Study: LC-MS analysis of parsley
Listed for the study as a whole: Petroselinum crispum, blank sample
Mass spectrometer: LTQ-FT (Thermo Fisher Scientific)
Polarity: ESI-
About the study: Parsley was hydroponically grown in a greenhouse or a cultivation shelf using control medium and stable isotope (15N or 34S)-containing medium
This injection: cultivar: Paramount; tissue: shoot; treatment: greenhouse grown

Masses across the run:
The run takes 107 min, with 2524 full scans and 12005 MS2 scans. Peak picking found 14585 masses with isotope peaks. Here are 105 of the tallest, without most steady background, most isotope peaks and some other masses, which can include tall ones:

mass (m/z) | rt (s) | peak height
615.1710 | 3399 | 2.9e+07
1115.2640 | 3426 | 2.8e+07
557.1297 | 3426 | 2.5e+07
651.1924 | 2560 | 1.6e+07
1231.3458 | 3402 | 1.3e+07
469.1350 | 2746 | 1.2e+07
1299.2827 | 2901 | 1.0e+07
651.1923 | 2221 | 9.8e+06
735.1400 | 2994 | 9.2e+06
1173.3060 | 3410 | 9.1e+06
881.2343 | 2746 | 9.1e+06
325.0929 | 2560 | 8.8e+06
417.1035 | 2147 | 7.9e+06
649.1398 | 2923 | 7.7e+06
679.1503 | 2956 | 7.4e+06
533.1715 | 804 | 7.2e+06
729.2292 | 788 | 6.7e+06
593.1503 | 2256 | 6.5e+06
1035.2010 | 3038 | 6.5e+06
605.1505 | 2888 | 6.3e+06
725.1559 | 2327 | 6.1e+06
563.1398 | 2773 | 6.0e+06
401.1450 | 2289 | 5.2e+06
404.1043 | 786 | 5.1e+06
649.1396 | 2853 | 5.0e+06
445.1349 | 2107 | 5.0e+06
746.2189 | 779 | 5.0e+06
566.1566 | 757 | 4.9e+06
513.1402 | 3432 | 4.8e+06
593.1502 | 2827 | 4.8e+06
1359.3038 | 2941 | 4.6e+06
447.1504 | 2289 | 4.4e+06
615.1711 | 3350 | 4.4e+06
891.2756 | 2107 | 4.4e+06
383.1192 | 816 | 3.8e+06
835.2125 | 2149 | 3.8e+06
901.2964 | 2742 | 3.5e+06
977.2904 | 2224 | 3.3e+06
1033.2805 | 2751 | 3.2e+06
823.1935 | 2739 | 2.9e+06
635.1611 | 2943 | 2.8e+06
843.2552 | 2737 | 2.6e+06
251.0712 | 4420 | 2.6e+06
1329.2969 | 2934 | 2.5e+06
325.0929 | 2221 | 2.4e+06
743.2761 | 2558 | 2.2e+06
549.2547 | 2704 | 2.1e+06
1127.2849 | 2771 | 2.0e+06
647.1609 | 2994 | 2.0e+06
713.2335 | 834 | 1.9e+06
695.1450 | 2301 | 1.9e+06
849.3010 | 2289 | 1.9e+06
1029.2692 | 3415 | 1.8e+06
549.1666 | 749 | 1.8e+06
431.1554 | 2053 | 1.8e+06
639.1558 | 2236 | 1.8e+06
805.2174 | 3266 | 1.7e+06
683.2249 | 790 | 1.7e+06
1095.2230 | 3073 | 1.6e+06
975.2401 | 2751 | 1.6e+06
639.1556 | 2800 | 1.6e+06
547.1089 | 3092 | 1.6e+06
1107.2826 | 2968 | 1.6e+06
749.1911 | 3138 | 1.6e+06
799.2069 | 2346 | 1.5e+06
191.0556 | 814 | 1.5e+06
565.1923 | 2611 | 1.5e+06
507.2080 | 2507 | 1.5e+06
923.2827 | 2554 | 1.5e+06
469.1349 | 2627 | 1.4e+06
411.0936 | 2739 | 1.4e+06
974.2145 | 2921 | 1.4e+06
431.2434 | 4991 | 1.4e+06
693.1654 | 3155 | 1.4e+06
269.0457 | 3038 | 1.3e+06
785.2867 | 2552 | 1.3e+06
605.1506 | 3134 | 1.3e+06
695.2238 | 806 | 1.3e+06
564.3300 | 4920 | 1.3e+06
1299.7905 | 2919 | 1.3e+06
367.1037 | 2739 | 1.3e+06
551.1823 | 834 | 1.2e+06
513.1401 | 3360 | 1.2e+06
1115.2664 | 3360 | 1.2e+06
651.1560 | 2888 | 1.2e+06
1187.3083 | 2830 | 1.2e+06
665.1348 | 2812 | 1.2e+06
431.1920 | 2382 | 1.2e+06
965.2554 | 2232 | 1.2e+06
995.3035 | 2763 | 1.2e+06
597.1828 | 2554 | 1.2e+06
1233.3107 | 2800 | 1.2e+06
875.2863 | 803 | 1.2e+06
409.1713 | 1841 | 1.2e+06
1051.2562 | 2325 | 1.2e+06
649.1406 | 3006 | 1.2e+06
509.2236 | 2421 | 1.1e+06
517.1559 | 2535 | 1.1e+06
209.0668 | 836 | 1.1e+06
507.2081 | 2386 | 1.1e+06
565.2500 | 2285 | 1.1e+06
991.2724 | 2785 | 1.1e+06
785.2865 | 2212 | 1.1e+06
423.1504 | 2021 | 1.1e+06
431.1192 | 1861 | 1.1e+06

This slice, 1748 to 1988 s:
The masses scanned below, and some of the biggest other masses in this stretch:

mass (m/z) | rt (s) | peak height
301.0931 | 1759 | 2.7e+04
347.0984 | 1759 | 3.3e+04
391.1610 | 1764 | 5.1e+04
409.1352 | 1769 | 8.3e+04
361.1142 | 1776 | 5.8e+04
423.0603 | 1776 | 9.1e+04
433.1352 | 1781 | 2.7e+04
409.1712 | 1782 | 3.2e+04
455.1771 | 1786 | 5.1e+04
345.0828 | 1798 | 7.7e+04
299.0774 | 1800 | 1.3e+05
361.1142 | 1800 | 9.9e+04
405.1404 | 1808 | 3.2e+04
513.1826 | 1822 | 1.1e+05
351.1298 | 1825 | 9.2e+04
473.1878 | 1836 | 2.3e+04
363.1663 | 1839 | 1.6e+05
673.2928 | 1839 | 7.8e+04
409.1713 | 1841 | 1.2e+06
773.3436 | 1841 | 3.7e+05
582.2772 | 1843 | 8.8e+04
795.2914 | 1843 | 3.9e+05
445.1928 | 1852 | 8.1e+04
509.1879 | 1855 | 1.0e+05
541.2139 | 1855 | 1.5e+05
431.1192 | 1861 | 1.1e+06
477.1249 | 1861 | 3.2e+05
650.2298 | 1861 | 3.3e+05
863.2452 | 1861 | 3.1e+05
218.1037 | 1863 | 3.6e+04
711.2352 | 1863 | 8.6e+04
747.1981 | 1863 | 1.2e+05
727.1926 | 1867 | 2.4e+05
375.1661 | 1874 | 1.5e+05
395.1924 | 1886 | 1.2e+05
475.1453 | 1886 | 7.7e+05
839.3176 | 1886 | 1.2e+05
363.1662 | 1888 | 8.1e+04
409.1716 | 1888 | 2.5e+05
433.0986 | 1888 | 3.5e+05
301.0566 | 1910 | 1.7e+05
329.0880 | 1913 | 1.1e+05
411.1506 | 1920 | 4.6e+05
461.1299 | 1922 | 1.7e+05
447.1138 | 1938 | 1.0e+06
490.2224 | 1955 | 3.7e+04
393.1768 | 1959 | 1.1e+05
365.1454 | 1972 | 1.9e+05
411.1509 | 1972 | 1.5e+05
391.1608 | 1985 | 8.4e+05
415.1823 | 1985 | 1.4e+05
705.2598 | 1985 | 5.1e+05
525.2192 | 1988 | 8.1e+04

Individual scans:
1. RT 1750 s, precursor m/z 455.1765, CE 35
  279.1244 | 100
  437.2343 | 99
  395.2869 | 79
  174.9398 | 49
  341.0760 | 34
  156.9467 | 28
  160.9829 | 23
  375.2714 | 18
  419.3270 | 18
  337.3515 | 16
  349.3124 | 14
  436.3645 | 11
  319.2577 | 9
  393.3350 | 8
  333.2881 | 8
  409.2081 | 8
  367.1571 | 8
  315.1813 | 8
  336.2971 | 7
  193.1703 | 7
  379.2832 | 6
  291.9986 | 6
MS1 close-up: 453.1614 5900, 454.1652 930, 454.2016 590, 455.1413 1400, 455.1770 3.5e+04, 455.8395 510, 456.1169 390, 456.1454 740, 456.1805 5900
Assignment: Best ion formula, uncertain: C18H31O13-. This ion alone may not settle the call. Some main peaks are unassigned, so the spectrum may be mixed.

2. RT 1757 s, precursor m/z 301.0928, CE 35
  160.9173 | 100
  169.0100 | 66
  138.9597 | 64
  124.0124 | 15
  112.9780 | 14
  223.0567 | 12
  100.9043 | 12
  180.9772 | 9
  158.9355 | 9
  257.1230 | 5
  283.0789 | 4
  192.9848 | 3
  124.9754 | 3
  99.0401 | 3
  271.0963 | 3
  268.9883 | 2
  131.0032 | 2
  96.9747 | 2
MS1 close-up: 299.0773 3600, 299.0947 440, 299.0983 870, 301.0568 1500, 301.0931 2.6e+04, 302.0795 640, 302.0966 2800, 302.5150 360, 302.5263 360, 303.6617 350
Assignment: Best ion formula, uncertain: C13H17O8-. A better scan would help confirm this. Some main peaks are unassigned, so the spectrum may be mixed.

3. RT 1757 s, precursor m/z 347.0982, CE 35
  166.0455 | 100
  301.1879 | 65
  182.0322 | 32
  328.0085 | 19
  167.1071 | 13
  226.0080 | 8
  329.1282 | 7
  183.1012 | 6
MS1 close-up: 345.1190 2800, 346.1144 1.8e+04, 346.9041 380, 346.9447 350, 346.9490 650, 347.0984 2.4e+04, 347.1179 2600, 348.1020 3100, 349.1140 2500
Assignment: Best ion formula, uncertain: C14H19O10-. This ion alone may not settle the call. Some main peaks are unassigned, so the spectrum may be mixed.

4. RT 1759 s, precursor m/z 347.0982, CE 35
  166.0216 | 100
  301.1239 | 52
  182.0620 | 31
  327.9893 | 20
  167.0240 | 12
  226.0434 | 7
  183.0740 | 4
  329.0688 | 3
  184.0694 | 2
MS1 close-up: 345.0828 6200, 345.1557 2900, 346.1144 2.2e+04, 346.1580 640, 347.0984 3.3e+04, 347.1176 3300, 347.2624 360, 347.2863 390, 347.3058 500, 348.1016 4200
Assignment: Best ion formula, uncertain: C14H19O10-. This ion alone may not settle the call. Some main peaks are unassigned, so the spectrum may be mixed.

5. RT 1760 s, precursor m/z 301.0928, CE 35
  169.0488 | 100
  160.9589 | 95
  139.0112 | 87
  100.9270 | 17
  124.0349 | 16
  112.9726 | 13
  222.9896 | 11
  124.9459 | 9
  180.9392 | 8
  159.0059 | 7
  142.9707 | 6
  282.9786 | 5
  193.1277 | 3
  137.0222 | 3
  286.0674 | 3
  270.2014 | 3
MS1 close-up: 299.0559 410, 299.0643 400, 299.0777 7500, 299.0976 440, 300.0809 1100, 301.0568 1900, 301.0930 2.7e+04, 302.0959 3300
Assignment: Best ion formula, uncertain: C13H17O8-. A better scan would help confirm this. Some main peaks are unassigned, so the spectrum may be mixed.

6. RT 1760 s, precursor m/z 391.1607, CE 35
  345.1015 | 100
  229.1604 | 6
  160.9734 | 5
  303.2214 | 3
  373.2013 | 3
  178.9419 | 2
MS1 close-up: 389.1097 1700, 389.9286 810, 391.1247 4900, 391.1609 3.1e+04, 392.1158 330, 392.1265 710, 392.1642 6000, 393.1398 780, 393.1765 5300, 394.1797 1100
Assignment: Best ion formula, uncertain: C17H27O10-. This ion alone may not settle the call. Some main peaks are unassigned, so the spectrum may be mixed.

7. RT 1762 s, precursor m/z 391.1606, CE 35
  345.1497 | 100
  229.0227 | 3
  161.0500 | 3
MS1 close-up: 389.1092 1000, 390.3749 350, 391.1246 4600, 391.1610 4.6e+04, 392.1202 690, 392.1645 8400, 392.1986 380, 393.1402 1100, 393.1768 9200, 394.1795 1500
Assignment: Best ion formula, uncertain: C17H27O10-. This ion alone may not settle the call.

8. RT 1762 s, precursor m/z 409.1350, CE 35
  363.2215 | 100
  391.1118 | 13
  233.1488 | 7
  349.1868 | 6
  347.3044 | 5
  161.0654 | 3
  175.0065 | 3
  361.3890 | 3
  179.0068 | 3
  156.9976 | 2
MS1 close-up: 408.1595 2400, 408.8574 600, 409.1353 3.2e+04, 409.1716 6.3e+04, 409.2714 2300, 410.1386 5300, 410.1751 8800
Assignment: Best ion formula, uncertain: C16H25O12-. This ion alone may not settle the call. Some main peaks are unassigned, so the spectrum may be mixed. The spectrum may be mixed.

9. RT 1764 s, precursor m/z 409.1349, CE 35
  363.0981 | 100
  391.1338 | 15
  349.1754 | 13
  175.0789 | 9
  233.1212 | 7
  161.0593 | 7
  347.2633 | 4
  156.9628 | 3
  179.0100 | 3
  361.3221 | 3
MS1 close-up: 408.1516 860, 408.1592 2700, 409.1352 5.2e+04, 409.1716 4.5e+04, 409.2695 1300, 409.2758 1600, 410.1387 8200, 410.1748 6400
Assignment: Best ion formula, uncertain: C16H25O12-. This ion alone may not settle the call. Some main peaks are unassigned, so the spectrum may be mixed. The spectrum may be mixed.

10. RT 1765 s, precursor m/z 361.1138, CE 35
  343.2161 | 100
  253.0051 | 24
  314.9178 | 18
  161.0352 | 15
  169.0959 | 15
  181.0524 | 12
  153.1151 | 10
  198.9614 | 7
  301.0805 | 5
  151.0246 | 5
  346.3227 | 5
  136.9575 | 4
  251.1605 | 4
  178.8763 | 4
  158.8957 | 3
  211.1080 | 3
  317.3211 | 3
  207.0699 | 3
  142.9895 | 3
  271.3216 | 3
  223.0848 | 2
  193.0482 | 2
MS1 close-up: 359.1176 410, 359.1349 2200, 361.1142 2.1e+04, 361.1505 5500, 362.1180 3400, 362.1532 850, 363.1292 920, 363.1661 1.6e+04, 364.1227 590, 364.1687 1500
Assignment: Best ion formula, uncertain: C15H21O10-. This ion alone may not settle the call. Some main peaks are unassigned, so the spectrum may be mixed.

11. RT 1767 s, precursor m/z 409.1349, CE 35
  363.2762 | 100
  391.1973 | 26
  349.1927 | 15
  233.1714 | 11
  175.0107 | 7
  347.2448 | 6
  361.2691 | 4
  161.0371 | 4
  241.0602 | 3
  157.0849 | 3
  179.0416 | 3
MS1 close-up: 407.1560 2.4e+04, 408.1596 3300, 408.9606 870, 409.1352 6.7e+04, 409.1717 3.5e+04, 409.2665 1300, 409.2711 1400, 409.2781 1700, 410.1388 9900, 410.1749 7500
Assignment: Best ion formula, uncertain: C16H25O12-. This ion alone may not settle the call. Some main peaks are unassigned, so the spectrum may be mixed.

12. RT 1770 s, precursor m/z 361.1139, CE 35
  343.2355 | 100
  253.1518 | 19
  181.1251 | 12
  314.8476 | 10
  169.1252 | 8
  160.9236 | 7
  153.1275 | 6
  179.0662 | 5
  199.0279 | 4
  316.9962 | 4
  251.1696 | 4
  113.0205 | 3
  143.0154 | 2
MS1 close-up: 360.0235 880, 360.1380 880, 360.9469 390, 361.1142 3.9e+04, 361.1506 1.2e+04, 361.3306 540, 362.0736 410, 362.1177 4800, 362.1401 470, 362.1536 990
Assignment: Best ion formula, uncertain: C15H21O10-. This ion alone may not settle the call. Some main peaks are unassigned, so the spectrum may be mixed.

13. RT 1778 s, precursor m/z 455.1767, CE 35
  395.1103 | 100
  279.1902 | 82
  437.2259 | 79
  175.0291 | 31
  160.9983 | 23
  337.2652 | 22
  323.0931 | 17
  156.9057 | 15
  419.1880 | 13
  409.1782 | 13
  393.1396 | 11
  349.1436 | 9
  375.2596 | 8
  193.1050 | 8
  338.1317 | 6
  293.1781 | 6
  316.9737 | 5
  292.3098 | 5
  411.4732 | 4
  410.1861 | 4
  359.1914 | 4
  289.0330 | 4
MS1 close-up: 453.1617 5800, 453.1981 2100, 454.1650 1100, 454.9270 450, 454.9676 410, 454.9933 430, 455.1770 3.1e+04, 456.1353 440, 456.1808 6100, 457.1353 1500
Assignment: Best ion formula, uncertain: C18H31O13-. A better scan would help confirm this. Some main peaks are unassigned, so the spectrum may be mixed.

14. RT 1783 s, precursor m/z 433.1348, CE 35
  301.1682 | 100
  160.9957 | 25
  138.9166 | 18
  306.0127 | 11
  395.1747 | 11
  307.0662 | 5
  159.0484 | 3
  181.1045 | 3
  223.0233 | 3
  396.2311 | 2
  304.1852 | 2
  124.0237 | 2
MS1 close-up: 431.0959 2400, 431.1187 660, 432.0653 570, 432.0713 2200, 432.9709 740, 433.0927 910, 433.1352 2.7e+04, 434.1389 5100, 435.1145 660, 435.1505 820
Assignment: Best ion formula, uncertain: C18H25O12-. A better scan would help confirm this.

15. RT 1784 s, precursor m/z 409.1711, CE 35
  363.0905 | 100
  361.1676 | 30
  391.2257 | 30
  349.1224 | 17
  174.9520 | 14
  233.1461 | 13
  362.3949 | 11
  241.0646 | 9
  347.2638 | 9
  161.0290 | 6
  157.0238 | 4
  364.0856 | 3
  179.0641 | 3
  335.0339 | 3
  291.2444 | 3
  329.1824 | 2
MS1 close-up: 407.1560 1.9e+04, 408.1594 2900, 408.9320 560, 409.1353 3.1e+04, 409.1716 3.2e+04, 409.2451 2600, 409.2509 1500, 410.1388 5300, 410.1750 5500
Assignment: Best ion formula, uncertain: C17H29O11-. A better scan would help confirm this. Some main peaks are unassigned, so the spectrum may be mixed. The spectrum may be mixed.

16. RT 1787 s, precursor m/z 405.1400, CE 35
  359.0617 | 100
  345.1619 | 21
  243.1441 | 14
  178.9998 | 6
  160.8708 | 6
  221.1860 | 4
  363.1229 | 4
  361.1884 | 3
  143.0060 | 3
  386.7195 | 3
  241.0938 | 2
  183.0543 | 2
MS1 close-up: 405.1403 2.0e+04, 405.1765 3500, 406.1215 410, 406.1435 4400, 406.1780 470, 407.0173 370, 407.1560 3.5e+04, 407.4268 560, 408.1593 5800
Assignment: Best ion formula, uncertain: C17H25O11-. A better scan would help confirm this. Some main peaks are unassigned, so the spectrum may be mixed.

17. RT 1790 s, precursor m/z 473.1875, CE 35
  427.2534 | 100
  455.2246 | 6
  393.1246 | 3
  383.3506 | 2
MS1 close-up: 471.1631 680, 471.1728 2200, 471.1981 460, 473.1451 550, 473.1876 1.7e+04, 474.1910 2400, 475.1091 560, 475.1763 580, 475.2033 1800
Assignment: Best ion formula, uncertain: C18H33O14-. This ion alone may not settle the call. Some main peaks are unassigned, so the spectrum may be mixed.

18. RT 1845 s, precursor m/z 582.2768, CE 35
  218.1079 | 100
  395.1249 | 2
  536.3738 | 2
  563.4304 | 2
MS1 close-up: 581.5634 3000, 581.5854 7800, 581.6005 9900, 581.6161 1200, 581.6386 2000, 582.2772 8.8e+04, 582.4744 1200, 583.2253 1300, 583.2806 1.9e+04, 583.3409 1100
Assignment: Formula candidates: C29H46NO7P2-, score 0.10. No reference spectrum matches.

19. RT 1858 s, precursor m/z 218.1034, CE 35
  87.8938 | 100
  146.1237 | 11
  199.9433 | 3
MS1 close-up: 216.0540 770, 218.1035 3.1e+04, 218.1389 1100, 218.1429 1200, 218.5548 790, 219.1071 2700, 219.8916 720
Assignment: Best ion formula, uncertain: C9H16NO5-. Some main peaks are unassigned, so the spectrum may be mixed.

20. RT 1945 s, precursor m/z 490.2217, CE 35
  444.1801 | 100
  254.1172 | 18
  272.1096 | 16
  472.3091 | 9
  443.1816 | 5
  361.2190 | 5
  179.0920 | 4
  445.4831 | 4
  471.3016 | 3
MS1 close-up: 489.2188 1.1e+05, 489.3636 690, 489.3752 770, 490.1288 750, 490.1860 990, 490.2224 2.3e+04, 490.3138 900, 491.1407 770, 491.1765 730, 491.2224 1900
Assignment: Precursor loses C2H6O to 444.1801. Formula candidates: C21H36N3O8S-, score 0.08. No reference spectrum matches.

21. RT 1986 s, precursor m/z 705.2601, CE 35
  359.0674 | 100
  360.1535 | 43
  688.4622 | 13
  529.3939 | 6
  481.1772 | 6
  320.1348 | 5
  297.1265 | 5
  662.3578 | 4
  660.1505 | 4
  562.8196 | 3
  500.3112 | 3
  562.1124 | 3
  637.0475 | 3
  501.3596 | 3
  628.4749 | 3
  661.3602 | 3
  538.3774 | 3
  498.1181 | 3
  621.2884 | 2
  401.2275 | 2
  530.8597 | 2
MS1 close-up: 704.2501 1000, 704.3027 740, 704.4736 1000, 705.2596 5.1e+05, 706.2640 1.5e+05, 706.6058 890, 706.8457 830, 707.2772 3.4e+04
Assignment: Best ion formula, uncertain: C31H45O18-. A better scan would help confirm this. Some main peaks are unassigned, so the spectrum may be mixed.

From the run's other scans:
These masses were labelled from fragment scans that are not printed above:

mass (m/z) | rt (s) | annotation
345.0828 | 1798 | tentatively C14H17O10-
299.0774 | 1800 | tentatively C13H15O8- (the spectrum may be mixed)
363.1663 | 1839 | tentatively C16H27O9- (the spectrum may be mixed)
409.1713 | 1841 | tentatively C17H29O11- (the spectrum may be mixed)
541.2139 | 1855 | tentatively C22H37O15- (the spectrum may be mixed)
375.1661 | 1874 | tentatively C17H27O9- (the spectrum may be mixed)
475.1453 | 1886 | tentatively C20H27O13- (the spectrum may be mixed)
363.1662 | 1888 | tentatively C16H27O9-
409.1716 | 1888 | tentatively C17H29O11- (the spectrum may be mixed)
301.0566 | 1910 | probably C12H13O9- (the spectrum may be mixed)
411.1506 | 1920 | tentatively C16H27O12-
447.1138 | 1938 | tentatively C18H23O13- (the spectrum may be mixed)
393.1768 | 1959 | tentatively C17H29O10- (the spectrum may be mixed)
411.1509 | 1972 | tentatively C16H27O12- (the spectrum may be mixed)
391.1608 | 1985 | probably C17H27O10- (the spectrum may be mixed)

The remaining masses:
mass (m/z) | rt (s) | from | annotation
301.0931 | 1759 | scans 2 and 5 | tentatively C13H17O8- (the spectrum may be mixed)
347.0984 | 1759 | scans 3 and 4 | tentatively C14H19O10- (the spectrum may be mixed)
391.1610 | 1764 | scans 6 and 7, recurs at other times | tentatively C17H27O10- (the spectrum may be mixed) (perhaps background, or a peak's tail)
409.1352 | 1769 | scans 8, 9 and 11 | tentatively C16H25O12- (the spectrum may be mixed)
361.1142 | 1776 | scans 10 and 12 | tentatively C15H21O10- (the spectrum may be mixed)
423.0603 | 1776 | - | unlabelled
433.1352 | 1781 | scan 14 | tentatively C18H25O12-
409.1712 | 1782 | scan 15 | tentatively C17H29O11- (the spectrum may be mixed)
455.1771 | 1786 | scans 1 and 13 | tentatively C18H31O13- (the spectrum may be mixed)
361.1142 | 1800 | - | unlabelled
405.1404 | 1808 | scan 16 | tentatively C17H25O11- (the spectrum may be mixed)
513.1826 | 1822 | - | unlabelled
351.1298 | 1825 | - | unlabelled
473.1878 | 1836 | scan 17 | tentatively C18H33O14- (the spectrum may be mixed)
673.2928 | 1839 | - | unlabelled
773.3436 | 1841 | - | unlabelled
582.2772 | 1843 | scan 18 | unlabelled
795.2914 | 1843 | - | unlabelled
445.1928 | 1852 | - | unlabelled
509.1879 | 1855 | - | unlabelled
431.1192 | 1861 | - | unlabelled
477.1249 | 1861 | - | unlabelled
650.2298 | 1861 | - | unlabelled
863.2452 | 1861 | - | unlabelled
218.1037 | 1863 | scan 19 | tentatively C9H16NO5- (the spectrum may be mixed)
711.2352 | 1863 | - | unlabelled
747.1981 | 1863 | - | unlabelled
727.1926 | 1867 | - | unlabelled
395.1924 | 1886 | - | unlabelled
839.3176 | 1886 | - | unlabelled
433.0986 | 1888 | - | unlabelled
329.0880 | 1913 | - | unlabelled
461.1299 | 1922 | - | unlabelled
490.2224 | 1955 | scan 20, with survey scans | probably an isotope peak of 489.2188
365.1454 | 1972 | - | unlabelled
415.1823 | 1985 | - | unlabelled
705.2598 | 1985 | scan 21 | tentatively C31H45O18- (the spectrum may be mixed)
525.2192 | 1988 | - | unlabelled